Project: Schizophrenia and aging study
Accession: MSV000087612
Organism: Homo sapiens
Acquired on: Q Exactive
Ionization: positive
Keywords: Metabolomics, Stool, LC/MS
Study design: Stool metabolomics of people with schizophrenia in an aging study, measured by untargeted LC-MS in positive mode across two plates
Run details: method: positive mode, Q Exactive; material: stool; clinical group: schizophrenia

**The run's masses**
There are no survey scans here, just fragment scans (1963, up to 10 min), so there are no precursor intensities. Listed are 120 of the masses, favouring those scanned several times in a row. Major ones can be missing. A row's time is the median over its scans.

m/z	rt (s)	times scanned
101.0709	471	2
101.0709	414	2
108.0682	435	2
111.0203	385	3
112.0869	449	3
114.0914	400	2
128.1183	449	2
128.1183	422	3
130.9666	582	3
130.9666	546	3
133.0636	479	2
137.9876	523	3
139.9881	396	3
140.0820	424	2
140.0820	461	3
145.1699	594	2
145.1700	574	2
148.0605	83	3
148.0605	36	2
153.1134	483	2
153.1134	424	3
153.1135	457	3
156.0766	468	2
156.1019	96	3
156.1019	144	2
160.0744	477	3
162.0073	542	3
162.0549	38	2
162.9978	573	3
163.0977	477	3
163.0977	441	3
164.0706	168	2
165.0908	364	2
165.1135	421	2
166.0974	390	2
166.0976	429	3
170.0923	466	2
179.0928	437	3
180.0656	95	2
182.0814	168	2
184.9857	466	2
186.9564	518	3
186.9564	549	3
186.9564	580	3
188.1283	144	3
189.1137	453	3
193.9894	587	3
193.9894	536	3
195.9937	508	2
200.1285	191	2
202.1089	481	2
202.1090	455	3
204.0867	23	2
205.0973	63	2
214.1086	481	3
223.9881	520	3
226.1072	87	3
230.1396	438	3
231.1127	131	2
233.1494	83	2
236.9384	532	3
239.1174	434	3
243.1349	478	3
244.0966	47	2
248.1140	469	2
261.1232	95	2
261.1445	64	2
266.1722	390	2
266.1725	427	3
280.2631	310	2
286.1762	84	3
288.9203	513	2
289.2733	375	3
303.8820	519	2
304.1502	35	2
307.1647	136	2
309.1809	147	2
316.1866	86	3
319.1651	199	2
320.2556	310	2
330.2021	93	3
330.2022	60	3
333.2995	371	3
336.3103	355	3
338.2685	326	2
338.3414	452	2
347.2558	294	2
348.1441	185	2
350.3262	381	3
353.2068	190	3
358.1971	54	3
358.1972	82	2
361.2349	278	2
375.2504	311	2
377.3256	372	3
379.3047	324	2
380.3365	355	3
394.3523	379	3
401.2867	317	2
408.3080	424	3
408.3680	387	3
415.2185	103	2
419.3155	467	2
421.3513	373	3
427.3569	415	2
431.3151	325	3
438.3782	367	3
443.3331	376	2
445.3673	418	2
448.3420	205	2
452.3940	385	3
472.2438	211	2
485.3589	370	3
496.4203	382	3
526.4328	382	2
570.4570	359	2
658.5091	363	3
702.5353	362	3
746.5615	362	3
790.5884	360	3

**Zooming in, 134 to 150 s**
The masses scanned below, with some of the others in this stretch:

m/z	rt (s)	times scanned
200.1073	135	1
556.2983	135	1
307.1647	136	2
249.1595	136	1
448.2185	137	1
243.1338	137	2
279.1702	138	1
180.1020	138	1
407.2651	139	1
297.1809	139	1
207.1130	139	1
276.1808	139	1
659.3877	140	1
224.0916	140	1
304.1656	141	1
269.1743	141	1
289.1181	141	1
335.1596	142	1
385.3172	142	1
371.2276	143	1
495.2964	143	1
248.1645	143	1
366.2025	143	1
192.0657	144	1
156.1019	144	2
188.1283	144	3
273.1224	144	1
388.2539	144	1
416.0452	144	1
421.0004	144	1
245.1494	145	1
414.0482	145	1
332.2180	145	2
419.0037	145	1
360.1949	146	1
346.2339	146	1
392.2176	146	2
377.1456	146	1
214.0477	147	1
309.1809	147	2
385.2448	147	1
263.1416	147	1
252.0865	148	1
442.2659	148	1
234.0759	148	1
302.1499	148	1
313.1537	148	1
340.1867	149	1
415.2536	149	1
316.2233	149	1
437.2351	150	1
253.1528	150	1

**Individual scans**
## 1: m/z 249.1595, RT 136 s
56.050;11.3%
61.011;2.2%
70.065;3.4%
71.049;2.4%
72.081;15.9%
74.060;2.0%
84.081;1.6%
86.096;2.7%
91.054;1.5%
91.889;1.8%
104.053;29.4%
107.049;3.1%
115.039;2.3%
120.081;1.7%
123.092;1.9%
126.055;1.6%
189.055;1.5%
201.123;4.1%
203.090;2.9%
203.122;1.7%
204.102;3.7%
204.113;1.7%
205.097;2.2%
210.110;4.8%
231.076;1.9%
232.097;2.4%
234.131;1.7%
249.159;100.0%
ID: Mass differences fit C2H7N to 204.102. Small ions: 126.055 C6H8NO2+, 123.092 C7H11N2+, 120.081 C8H10N+, 107.049 C7H7O+, 91.054 C7H7+, 86.096 C5H12N+, 84.081 C5H10N+, 74.060 C3H8NO+, 72.081 C4H10N+, 71.049 C4H7O+, 70.065 C4H8N+, 56.050 C3H6N+.

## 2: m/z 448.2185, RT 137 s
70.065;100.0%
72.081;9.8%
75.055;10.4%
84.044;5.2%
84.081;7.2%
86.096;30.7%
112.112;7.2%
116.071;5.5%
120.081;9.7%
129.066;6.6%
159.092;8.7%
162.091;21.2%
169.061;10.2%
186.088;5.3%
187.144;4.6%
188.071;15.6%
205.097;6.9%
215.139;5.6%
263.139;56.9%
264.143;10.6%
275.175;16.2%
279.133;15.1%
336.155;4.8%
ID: Tentative formulas, best first: C21H30N5O6+, score 0.48. Small ions: 169.061 C7H9N2O3+, 159.092 C10H11N2+, 129.066 C5H9N2O2+, 120.081 C8H10N+, 116.071 C5H10NO2+, 112.112 C7H14N+, 86.096 C5H12N+, 84.081 C5H10N+, 84.044 C4H6NO+, 75.055 C2H7N2O+, 72.081 C4H10N+, 70.065 C4H8N+. Commonly read as 86.096 (leucine or isoleucine immonium), 70.065 (proline immonium), though other structures fit.

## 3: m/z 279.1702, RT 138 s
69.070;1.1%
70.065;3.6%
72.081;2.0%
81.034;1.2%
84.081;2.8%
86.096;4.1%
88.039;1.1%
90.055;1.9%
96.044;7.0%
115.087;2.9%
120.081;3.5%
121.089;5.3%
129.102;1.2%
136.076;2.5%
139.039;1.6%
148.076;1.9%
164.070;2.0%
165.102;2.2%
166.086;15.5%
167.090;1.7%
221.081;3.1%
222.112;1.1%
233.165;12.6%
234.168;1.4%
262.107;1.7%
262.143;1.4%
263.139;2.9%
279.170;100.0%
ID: Composition C15H23N2O3+; not identified further. Confidence 0.99. Likely class: Carboxylic acids and derivatives.
Peaks: 279.170 C15H23N2O3+ precursor | 263.139 C14H19N2O3+ loss of CH4 | 262.143 C15H20NO3+ loss of NH3 | 233.165 C14H21N2O+ loss of CH2O2 | 222.112 C12H16NO3+ loss of C3H7N | 166.086 C9H12NO2+ | 165.102 C9H13N2O+ | 164.070 C9H10NO2+ | 148.076 C9H10NO+ | 139.039 C7H7O3+ | 136.076 C8H10NO+ | 129.102 C6H13N2O+ | 121.089 C8H11N+• | 120.081 C8H10N+ | 115.087 C5H11N2O+ | 96.044 C5H6NO+ | 90.055 C3H8NO2+ | 88.039 C3H6NO2+ | 86.096 C5H12N+ | 84.081 C5H10N+ | 81.034 C5H5O+ | 72.081 C4H10N+ | 70.065 C4H8N+ | 69.070 C5H9+

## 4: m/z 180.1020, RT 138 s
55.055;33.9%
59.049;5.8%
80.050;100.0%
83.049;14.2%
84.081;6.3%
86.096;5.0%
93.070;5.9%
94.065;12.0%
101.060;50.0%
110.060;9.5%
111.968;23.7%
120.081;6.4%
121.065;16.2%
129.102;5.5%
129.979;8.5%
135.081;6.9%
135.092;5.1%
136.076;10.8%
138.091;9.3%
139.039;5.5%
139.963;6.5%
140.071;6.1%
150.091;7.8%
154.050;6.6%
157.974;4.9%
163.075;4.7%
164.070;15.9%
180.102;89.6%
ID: Composition C10H14NO2+; not identified further. Confidence 0.99.
Peaks: 180.102 C10H14NO2+ precursor | 164.070 C9H10NO2+ loss of CH4 | 163.075 C10H11O2+ loss of NH3 | 150.091 C9H12NO+ loss of CH2O | 140.071 C7H10NO2+ loss of C3H4 | 138.091 C8H12NO+ loss of C2H2O | 136.076 C8H10NO+ loss of C2H4O | 135.081 C9H11O+ loss of CH3NO | 121.065 C8H9O+ loss of C2H5NO | 120.081 C8H10N+ loss of C2H4O2 | 110.060 C6H8NO+ loss of C4H6O | 101.060 C5H9O2+ loss of C5H5N | 94.065 C6H8N+ loss of C4H6O2 | 93.070 C7H9+ loss of C3H5NO2 | 84.081 C5H10N+ loss of C5H4O2 | 83.049 C5H7O+ loss of C5H7NO | 80.050 C5H6N+ | 59.049 C3H7O+ | 55.055 C4H7+
Ranked candidates for C10H14NO2 [M]+: 16% carboxybutylpyridinium, O=C(O)CCCC[n+]1ccccc1 | 84% not listed

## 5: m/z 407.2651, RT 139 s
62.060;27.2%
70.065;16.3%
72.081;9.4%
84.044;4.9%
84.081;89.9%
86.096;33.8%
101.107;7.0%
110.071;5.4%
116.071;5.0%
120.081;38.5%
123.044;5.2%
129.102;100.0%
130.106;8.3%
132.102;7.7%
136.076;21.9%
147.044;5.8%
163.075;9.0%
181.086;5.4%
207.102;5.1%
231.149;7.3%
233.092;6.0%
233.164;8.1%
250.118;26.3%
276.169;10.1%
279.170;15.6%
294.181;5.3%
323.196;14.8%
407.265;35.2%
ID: C21H35N4O4+; most likely C21H34N4O4 as [M+H]+. No structure assigned. Confidence 0.93. Likely class: Polypeptides.
Peaks: 407.265 C21H35N4O4+ precursor | 323.196 C17H27N2O4+ loss of C4H8N2 | 294.181 C15H24N3O3+ | 279.170 C15H23N2O3+ | 250.118 C12H16N3O3+ | 233.164 C14H21N2O+ | 233.092 C12H13N2O3+ | 231.149 C14H19N2O+ | 207.102 C12H15O3+ | 181.086 C10H13O3+ | 163.075 C10H11O2+ | 147.044 C9H7O2+ | 136.076 C8H10NO+ | 132.102 C6H14NO2+ | 129.102 C6H13N2O+ | 123.044 C7H7O2+ | 120.081 C8H10N+ | 116.071 C5H10NO2+ | 110.071 C5H8N3+ | 101.107 C5H13N2+ | 86.096 C5H12N+ | 84.081 C5H10N+ | 84.044 C4H6NO+ | 72.081 C4H10N+ | 70.065 C4H8N+ | 62.060 C2H8NO+
Ranked candidates for C21H34N4O4 [M+H]+: 17% Lys-Leu-Phe, CC(C)CC(NC(=O)C(N)CCCCN)C(=O)NC(Cc1ccccc1)C(=O)O | 12% Lys-Ile-Phe, CCC(C)C(NC(=O)C(N)CCCCN)C(=O)NC(Cc1ccccc1)C(=O)O | 5% Leu-Lys-Phe, CC(C)CC(N)C(=O)NC(CCCCN)C(=O)NC(Cc1ccccc1)C(=O)O | 66% not listed

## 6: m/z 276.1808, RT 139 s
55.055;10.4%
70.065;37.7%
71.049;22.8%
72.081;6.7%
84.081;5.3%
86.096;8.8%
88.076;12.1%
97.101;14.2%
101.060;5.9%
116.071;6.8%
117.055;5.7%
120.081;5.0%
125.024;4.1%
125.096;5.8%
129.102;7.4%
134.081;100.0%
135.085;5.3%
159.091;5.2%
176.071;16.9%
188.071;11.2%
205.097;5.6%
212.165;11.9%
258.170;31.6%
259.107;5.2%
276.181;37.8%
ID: C13H26NO5+; most likely C13H25NO5 as [M+H]+. No structure assigned. Confidence 0.95.
Peaks: 276.181 C13H26NO5+ precursor | 258.170 C13H24NO4+ loss of H2O | 212.165 C12H22NO2+ loss of CH2O2 + H2O | 134.081 C5H12NO3+ | 125.096 C8H13O+ | 125.024 C6H5O3+ | 120.081 C8H10N+ | 117.055 C5H9O3+ | 116.071 C5H10NO2+ | 101.060 C5H9O2+ | 97.101 C7H13+ | 88.076 C4H10NO+ | 86.096 C5H12N+ | 84.081 C5H10N+ | 72.081 C4H10N+ | 71.049 C4H7O+ | 70.065 C4H8N+ | 55.055 C4H7+

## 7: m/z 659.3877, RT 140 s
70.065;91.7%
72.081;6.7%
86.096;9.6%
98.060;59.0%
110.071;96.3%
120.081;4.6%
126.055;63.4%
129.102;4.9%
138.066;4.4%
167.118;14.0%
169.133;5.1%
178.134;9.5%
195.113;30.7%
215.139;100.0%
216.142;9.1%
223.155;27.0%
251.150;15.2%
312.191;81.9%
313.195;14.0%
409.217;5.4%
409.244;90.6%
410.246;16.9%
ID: Tentatively CC(C)CC(NC(=O)C(N)Cc1cnc[nH]1)C(=O)N1CCCC1C(=O)N1CCCC1C(=O)N1CCCC1C(=O)NC(C(=O)O)C(C)C or a related isomer (C32H50N8O7, [M+H]+). Confidence 0.52. Likely class: Polypeptides.
Peaks: 409.244 C20H33N4O5+ | 312.191 C15H26N3O4+ | 251.150 C12H19N4O2+ | 223.155 C11H19N4O+ | 215.139 C10H19N2O3+ | 195.113 C10H15N2O2+ | 178.134 C10H16N3+ | 169.133 C9H17N2O+ | 167.118 C9H15N2O+ | 138.066 C6H8N3O+ | 129.102 C6H13N2O+ | 126.055 C6H8NO2+ | 120.081 C8H10N+ | 110.071 C5H8N3+ | 98.060 C5H8NO+ | 86.096 C5H12N+ | 72.081 C4H10N+ | 70.065 C4H8N+
Ranked candidates for C32H50N8O7 [M+H]+: 21% CC(C)CC(NC(=O)C(N)Cc1cnc[nH]1)C(=O)N1CCCC1C(=O)N1CCCC1C(=O)N1CCCC1C(=O)NC(C(=O)O)C(C)C | 10% CCC(C)C(NC(=O)C(N)Cc1cnc[nH]1)C(=O)N1CCCC1C(=O)N1CCCC1C(=O)N1CCCC1C(=O)NC(C(=O)O)C(C)C (in silico) | 69% not listed

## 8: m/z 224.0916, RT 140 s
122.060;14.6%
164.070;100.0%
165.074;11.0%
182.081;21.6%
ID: Composition C11H14NO4+; not identified further. Confidence 1.00.
Peaks: 182.081 C9H12NO3+ loss of C2H2O | 164.070 C9H10NO2+ loss of C2H4O2 | 122.060 C7H8NO+

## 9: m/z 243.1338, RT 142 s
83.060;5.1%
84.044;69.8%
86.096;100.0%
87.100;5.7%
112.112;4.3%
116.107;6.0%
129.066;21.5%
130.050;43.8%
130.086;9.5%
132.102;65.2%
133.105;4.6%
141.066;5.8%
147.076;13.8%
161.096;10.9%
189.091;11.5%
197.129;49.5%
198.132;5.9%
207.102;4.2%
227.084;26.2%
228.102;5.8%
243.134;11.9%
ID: Composition C11H19N2O4+; not identified further. Confidence 1.00. Likely class: Carboxylic acids and derivatives. Possibly formed in the source.
Peaks: 243.134 C11H19N2O4+ precursor | 197.129 C10H17N2O2+ loss of CH2O2 | 147.076 C5H11N2O3+ loss of C6H8O | 141.066 C6H9N2O2+ | 132.102 C6H14NO2+ | 130.086 C6H12NO2+ | 130.050 C5H8NO3+ | 129.066 C5H9N2O2+ | 116.107 C6H14NO+ | 112.112 C7H14N+ | 86.096 C5H12N+ | 84.044 C4H6NO+ | 83.060 C4H7N2+

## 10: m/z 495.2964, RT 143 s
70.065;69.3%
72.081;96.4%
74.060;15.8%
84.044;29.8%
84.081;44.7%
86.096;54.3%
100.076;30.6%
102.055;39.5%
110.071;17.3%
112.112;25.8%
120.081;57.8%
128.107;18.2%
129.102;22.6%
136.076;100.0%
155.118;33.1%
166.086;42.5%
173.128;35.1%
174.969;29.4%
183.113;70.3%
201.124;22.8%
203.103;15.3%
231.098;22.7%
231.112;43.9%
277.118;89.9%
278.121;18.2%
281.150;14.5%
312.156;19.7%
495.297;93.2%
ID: C28H39N4O4+; most likely C28H38N4O4 as [M+H]+. No structure assigned. A better scan would help confirm this. Confidence 0.85.
Peaks: 495.297 C28H39N4O4+ precursor | 281.150 C14H21N2O4+ | 277.118 C14H17N2O4+ | 231.112 C13H15N2O2+ | 203.103 C8H15N2O4+ | 201.124 C9H17N2O3+ | 183.113 C9H15N2O2+ | 173.128 C8H17N2O2+ | 166.086 C9H12NO2+ | 155.118 C8H15N2O+ | 136.076 C8H10NO+ | 129.102 C6H13N2O+ | 128.107 C7H14NO+ | 120.081 C8H10N+ | 112.112 C7H14N+ | 110.071 C5H8N3+ | 102.055 C4H8NO2+ | 100.076 C5H10NO+ | 86.096 C5H12N+ | 84.081 C5H10N+ | 84.044 C4H6NO+ | 74.060 C3H8NO+ | 72.081 C4H10N+ | 70.065 C4H8N+
Ranked candidates for C28H38N4O4 [M+H]+: 14% O=C1CC2NCCCNCCCCN(CCCN1)C(=O)CCc1ccc(O)c(c1)Oc1ccc2cc1 (in silico) | 86% not listed

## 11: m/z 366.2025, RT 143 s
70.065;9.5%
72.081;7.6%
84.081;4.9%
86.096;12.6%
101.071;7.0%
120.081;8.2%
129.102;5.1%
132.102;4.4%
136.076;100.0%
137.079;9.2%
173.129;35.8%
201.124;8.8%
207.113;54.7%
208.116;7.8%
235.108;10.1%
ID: C18H28N3O5+; most likely C18H27N3O5 as [M+H]+. No structure assigned. Confidence 0.99.
Peaks: 235.108 C12H15N2O3+ | 207.113 C11H15N2O2+ | 201.124 C9H17N2O3+ | 173.129 C8H17N2O2+ | 136.076 C8H10NO+ | 132.102 C6H14NO2+ | 129.102 C6H13N2O+ | 120.081 C8H10N+ | 101.071 C4H9N2O+ | 86.096 C5H12N+ | 84.081 C5H10N+ | 72.081 C4H10N+ | 70.065 C4H8N+
Ranked candidates for C18H27N3O5 [M+H]+: 5% Ala-Tyr-Leu, CC(C)CC(NC(=O)C(Cc1ccc(O)cc1)NC(=O)C(C)N)C(=O)O | 4% Ala-Tyr-Ile, CCC(C)C(NC(=O)C(Cc1ccc(O)cc1)NC(=O)C(C)N)C(=O)O | 4% Tyr-Ala-Leu, CC(C)CC(NC(=O)C(C)NC(=O)C(N)Cc1ccc(O)cc1)C(=O)O | 87% not listed

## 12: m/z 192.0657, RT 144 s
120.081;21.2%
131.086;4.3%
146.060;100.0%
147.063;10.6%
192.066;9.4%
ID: [M+H]+ of C10H9NO3; best candidate, uncertain: 5-hydroxyindole-3-acetic acid, O=C(O)Cc1c[nH]c2ccc(O)cc12. Confidence 0.55.
Peaks: 192.066 C10H10NO3+ precursor | 146.060 C9H8NO+ loss of CH2O2 | 120.081 C8H10N+ loss of C2O3
Ranked candidates for C10H9NO3 [M+H]+: 55% 5-hydroxyindole-3-acetic acid, O=C(O)Cc1c[nH]c2ccc(O)cc12 | 7% (2-oxo-2,3-dihydro-1H-indol-3-yl)acetic acid, O=C(O)CC1C(O)=Nc2ccccc21 | 38% not listed

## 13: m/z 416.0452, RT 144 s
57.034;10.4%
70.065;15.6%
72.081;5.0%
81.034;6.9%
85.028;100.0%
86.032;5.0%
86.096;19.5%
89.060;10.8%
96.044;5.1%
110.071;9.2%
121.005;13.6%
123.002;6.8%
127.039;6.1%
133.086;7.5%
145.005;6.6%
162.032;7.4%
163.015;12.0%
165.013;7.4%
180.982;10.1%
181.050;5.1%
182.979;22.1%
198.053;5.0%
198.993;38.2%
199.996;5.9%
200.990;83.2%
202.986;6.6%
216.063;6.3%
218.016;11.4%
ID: Tentatively Sucralose, OCC1OC(OC2(CCl)OC(CCl)C(O)C2O)C(O)C(O)C1Cl or a related isomer (C12H19Cl3O8, [M+NH4]+). The selected precursor is its M+2 isotope peak. Confidence 0.59.

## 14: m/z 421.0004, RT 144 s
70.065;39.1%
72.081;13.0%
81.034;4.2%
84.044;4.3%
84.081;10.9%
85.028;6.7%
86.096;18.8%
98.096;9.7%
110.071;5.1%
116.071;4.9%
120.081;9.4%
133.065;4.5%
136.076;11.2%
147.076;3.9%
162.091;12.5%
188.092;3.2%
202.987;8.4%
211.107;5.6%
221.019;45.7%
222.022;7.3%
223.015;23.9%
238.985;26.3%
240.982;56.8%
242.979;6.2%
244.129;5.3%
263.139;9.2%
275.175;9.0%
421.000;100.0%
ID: Small ions: 147.076 C5H11N2O3+, 136.076 C8H10NO+, 120.081 C8H10N+, 116.071 C5H10NO2+, 110.071 C5H8N3+, 98.096 C6H12N+, 86.096 C5H12N+, 85.028 C4H5O2+, 84.081 C5H10N+, 84.044 C4H6NO+, 81.034 C5H5O+, 72.081 C4H10N+, 70.065 C4H8N+. Commonly read as 136.076 (tyrosine immonium), 120.081 (phenylalanine immonium), 86.096 (leucine or isoleucine immonium), though other structures fit.

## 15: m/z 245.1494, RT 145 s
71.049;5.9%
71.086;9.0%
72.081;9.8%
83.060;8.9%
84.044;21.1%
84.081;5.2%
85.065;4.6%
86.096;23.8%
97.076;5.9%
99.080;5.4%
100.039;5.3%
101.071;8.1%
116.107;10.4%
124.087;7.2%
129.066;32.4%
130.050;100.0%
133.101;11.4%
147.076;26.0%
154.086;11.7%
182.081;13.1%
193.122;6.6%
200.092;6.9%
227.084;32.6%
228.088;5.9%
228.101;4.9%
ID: Tentatively hexanoylglutamine, CCCCCC(=O)NC(CCC(N)=O)C(=O)O or a related isomer (C11H20N2O4, [M+H]+). Confidence 0.63. Likely class: Carboxylic acids and derivatives.
Peaks: 200.092 C9H14NO4+ loss of C2H7N | 182.081 C9H12NO3+ | 154.086 C8H12NO2+ loss of C3H9NO2 | 147.076 C5H11N2O3+ loss of C6H10O | 133.101 C10H13+ | 130.050 C5H8NO3+ | 129.066 C5H9N2O2+ | 116.107 C6H14NO+ | 101.071 C4H9N2O+ | 100.039 C4H6NO2+ | 99.080 C6H11O+ | 97.076 C5H9N2+ | 86.096 C5H12N+ | 85.065 C5H9O+ | 84.081 C5H10N+ | 84.044 C4H6NO+ | 83.060 C4H7N2+ | 72.081 C4H10N+ | 71.086 C5H11+ | 71.049 C4H7O+
Ranked candidates for C11H20N2O4 [M+H]+: 32% hexanoylglutamine, CCCCCC(=O)NC(CCC(N)=O)C(=O)O | 68% not listed

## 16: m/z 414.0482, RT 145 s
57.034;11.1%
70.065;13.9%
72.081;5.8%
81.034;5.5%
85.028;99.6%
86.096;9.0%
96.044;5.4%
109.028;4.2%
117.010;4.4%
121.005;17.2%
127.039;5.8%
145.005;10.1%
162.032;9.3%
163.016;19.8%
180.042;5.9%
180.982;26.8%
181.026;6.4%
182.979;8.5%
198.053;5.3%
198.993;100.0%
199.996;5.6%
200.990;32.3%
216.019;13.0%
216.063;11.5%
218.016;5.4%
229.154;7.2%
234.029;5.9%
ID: [M+NH4]+ of C12H19Cl3O8; probably Sucralose, OCC1OC(OC2(CCl)OC(CCl)C(O)C2O)C(O)C(O)C1Cl or a near isomer. Confidence 0.88. Likely class: Organooxygen compounds.
Peaks: 234.029 C6H14Cl2NO4+ | 216.063 C6H15ClNO5+ | 216.019 C6H12Cl2NO3+ | 198.993 C6H9Cl2O3+ | 198.053 C6H13ClNO4+ | 181.026 C6H10ClO4+ | 180.982 C6H7Cl2O2+ | 180.042 C6H11ClNO3+ | 163.016 C6H8ClO3+ | 162.032 C6H9ClNO2+ | 145.005 C6H6ClO2+ | 127.039 C6H7O3+ | 121.005 C4H6ClO2+ | 117.010 C5H6ClO+ | 109.028 C6H5O2+ | 85.028 C4H5O2+ | 81.034 C5H5O+ | 57.034 C3H5O+
Ranked candidates for C12H19Cl3O8 [M+NH4]+: 46% Sucralose, OCC1OC(OC2(CCl)OC(CCl)C(O)C2O)C(O)C(O)C1Cl | 8% OCC1OC(CCl)(OC2OC(CCl)C(Cl)C(O)C2O)C(O)C1O | 6% OC1C(CCl)OC(OC2(CCl)OC(CCl)C(O)C2O)C(O)C1O | 5% OCC1(OC2OC(CCl)C(Cl)C(O)C2O)OC(CCl)C(O)C1O | 35% not listed

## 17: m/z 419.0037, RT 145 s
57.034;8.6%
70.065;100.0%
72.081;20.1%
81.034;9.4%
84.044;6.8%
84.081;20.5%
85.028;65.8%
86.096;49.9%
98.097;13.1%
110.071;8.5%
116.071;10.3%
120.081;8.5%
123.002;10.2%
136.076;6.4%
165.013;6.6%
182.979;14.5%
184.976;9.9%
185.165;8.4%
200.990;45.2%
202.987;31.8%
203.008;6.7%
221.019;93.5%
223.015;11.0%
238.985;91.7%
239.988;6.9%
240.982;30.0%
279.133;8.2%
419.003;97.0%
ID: Comes out with scan 16, and together they fit one molecule, C12H19Cl3O8, as [M+NH4]+ there and [M+Na]+ here. From this scan alone: Small ions: 136.076 C8H10NO+, 120.081 C8H10N+, 116.071 C5H10NO2+, 110.071 C5H8N3+, 98.097 C6H12N+, 86.096 C5H12N+, 85.028 C4H5O2+, 84.081 C5H10N+, 84.044 C4H6NO+, 81.034 C5H5O+, 72.081 C4H10N+, 70.065 C4H8N+, 57.034 C3H5O+. Commonly read as 86.096 (leucine or isoleucine immonium), 84.081 (lysine or pipecolate immonium), 70.065 (proline immonium), though other structures fit.

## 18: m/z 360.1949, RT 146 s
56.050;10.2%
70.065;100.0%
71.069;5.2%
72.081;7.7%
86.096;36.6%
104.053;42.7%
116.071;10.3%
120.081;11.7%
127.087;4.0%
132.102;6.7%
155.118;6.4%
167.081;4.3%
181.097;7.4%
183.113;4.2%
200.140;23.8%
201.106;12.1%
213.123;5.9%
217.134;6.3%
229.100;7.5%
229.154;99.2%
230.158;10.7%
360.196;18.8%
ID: C16H30N3O4S+; most likely C16H29N3O4S as [M+H]+. No structure assigned. Confidence 0.87.
Peaks: 360.196 C16H30N3O4S+ precursor | 229.154 C11H21N2O3+ | 229.100 C10H17N2O2S+ | 217.134 C13H17N2O+ | 213.123 C10H17N2O3+ | 201.106 C9H17N2OS+ | 200.140 C9H18N3O2+ | 183.113 C9H15N2O2+ | 181.097 C9H13N2O2+ | 167.081 C8H11N2O2+ | 155.118 C8H15N2O+ | 132.102 C6H14NO2+ | 127.087 C6H11N2O+ | 120.081 C8H10N+ | 116.071 C5H10NO2+ | 104.053 C4H10NS+ | 86.096 C5H12N+ | 72.081 C4H10N+ | 70.065 C4H8N+ | 56.050 C3H6N+
Ranked candidates for C16H29N3O4S [M+H]+: 20% Met-Pro-Leu, CSCCC(N)C(=O)N1CCCC1C(=O)NC(CC(C)C)C(=O)O | 17% Met-Pro-Ile, CCC(C)C(NC(=O)C1CCCN1C(=O)C(N)CCSC)C(=O)O | 63% not listed

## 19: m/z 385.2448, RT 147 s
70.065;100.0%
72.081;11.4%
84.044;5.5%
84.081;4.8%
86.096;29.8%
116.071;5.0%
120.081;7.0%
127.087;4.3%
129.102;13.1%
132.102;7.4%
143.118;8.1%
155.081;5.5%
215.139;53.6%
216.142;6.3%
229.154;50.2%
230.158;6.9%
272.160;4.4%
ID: C18H33N4O5+; most likely C18H32N4O5 as [M+H]+. No structure assigned. Confidence 0.97. Likely class: Polypeptides.
Peaks: 272.160 C12H22N3O4+ | 229.154 C11H21N2O3+ | 215.139 C10H19N2O3+ | 155.081 C7H11N2O2+ | 143.118 C7H15N2O+ | 132.102 C6H14NO2+ | 129.102 C6H13N2O+ | 127.087 C6H11N2O+ | 120.081 C8H10N+ | 116.071 C5H10NO2+ | 86.096 C5H12N+ | 84.081 C5H10N+ | 84.044 C4H6NO+ | 72.081 C4H10N+ | 70.065 C4H8N+

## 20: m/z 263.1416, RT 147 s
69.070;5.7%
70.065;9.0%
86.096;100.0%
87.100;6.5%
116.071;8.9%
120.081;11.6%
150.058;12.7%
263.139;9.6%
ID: Composition C11H23N2O3S+; not identified further. Confidence 0.95. Likely class: Carboxylic acids and derivatives.
Peaks: 150.058 C5H12NO2S+ | 120.081 C8H10N+ | 116.071 C5H10NO2+ | 86.096 C5H12N+ | 70.065 C4H8N+ | 69.070 C5H9+

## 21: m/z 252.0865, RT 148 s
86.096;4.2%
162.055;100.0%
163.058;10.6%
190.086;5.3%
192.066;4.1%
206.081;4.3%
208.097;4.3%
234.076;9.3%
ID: C12H14NO5+; most likely C12H13NO5 as [M+H]+. No structure assigned. Confidence 0.92.
Peaks: 234.076 C12H12NO4+ loss of H2O | 208.097 C11H14NO3+ loss of CO2 | 206.081 C11H12NO3+ loss of CH2O2 | 192.066 C10H10NO3+ loss of C2H4O2 | 190.086 C11H12NO2+ loss of CH2O3 | 162.055 C9H8NO2+ loss of C3H6O3
Ranked candidates for C12H13NO5 [M+H]+: 12% CCOC(=O)CC1(O)C(=O)Nc2ccc(O)cc21 (in silico) | 9% CC(NC(=O)C(=O)Cc1ccc(O)cc1)C(=O)O (in silico) | 79% not listed

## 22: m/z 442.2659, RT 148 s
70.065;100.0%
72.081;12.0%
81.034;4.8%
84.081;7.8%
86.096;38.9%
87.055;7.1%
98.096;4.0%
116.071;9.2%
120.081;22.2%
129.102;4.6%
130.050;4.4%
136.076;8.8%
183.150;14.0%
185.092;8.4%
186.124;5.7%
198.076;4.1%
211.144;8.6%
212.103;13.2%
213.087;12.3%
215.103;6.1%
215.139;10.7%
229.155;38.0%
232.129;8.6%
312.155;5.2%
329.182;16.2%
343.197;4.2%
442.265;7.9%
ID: C20H36N5O6+; most likely C20H35N5O6 as [M+H]+. No structure assigned. Confidence 0.85.
Peaks: 442.265 C20H36N5O6+ precursor | 343.197 C15H27N4O5+ loss of C5H9NO | 329.182 C14H25N4O5+ | 312.155 C14H22N3O5+ | 232.129 C9H18N3O4+ | 229.155 C11H21N2O3+ | 215.139 C10H19N2O3+ | 215.103 C9H15N2O4+ | 213.087 C9H13N2O4+ | 212.103 C9H14N3O3+ | 211.144 C11H19N2O2+ | 198.076 C9H12NO4+ | 186.124 C8H16N3O2+ | 185.092 C8H13N2O3+ | 183.150 C10H19N2O+ | 136.076 C8H10NO+ | 130.050 C5H8NO3+ | 129.102 C6H13N2O+ | 120.081 C8H10N+ | 116.071 C5H10NO2+ | 98.096 C6H12N+ | 87.055 C3H7N2O+ | 86.096 C5H12N+ | 84.081 C5H10N+ | 81.034 C5H5O+ | 72.081 C4H10N+ | 70.065 C4H8N+

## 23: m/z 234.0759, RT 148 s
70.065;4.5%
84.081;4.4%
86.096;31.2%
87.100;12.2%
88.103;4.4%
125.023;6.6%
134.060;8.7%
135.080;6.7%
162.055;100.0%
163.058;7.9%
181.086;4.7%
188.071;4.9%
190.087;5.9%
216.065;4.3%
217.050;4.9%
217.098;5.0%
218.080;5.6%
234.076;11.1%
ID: Elutes with scan 21, and together they fit one molecule, C12H13NO5, as [M+H]+ there and [M+H-H2O]+ here. That would make the ion C12H12NO4+.
Peaks: 234.076 C12H12NO4+ precursor | 217.050 C12H9O4+ loss of NH3 | 216.065 C12H10NO3+ loss of H2O | 190.087 C11H12NO2+ loss of CO2 | 188.071 C11H10NO2+ loss of CH2O2 | 162.055 C9H8NO2+ loss of C3H4O2 | 135.080 C9H11O+ loss of C3HNO3 | 134.060 C8H8NO+ | 125.023 C6H5O3+ | 70.065 C4H8N+

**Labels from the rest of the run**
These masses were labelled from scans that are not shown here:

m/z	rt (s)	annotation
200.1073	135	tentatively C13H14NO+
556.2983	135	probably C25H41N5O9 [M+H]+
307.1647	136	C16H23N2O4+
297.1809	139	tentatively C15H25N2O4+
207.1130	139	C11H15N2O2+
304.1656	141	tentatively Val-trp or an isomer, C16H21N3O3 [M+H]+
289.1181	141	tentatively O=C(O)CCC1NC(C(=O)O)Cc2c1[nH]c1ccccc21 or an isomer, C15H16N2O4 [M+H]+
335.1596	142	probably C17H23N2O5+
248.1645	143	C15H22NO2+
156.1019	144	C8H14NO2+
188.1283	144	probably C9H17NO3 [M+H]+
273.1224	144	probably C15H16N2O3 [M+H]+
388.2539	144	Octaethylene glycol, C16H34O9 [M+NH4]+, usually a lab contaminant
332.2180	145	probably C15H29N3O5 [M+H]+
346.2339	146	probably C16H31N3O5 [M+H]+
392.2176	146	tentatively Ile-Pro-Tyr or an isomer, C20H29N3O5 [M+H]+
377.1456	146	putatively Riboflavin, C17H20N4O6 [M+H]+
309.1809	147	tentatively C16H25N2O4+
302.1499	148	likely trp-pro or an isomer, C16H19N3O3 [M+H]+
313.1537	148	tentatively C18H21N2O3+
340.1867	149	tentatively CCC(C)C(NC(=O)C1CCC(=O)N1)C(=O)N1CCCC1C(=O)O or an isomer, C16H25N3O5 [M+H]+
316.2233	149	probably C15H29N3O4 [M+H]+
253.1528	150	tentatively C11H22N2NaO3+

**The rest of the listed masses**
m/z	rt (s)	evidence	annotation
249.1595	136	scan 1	no label
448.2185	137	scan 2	no label
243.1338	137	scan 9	C11H19N2O4+
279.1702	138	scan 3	C15H23N2O3+
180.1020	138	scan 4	C10H14NO2+
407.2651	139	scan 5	probably C21H34N4O4 [M+H]+
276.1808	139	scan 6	probably C13H25NO5 [M+H]+
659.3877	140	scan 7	tentatively CC(C)CC(NC(=O)C(N)Cc1cnc[nH]1)C(=O)N1CCCC1C(=O)N1CCCC1C(=O)N1CCCC1C(=O)NC(C(=O)O)C(C)C or an isomer, C32H50N8O7 [M+H]+
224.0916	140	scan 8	C11H14NO4+
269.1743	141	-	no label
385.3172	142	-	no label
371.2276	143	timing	probably [M+H]+ of the molecule that gives 388.2539 (Octaethylene glycol), usually a lab contaminant
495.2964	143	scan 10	probably C28H38N4O4 [M+H]+
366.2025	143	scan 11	probably C18H27N3O5 [M+H]+
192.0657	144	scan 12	tentatively 5-hydroxyindole-3-acetic acid, C10H9NO3 [M+H]+
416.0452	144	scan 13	perhaps an isotope peak of C12H23Cl3NO8+
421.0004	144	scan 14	no label
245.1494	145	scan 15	tentatively hexanoylglutamine or an isomer, C11H20N2O4 [M+H]+
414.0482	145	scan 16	likely Sucralose or an isomer, C12H19Cl3O8 [M+NH4]+
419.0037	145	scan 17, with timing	probably [M+Na]+ of the molecule that gives 414.0482 (likely Sucralose or an isomer)
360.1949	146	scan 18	probably C16H29N3O4S [M+H]+
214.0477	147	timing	probably [M+Na]+ of the molecule that gives 192.0657 (tentatively 5-hydroxyindole-3-acetic acid)
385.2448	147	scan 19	probably C18H32N4O5 [M+H]+
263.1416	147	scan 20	C11H23N2O3S+
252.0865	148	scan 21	probably C12H13NO5 [M+H]+
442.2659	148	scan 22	probably C20H35N5O6 [M+H]+
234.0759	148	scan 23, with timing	probably [M+H-H2O]+ of the molecule that gives 252.0865 (C12H13NO5)
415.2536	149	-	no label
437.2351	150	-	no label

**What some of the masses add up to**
- At 144 s, 2 masses probably come from one molecule, tentatively 5-hydroxyindole-3-acetic acid (C10H9NO3): 192.0657 [M+H]+ and 214.0477 [M+Na]+.
- At 144 s, 2 masses probably come from one molecule, Octaethylene glycol (C16H34O9), usually a lab contaminant: 388.2539 [M+NH4]+ and 371.2276 [M+H]+.
- At 145 s, 2 masses probably come from one molecule, likely Sucralose or an isomer (C12H19Cl3O8): 414.0482 [M+NH4]+ and 419.0037 [M+Na]+.
- At 148 s, 2 masses probably come from one molecule, C12H13NO5: 252.0865 [M+H]+ and 234.0759 [M+H-H2O]+.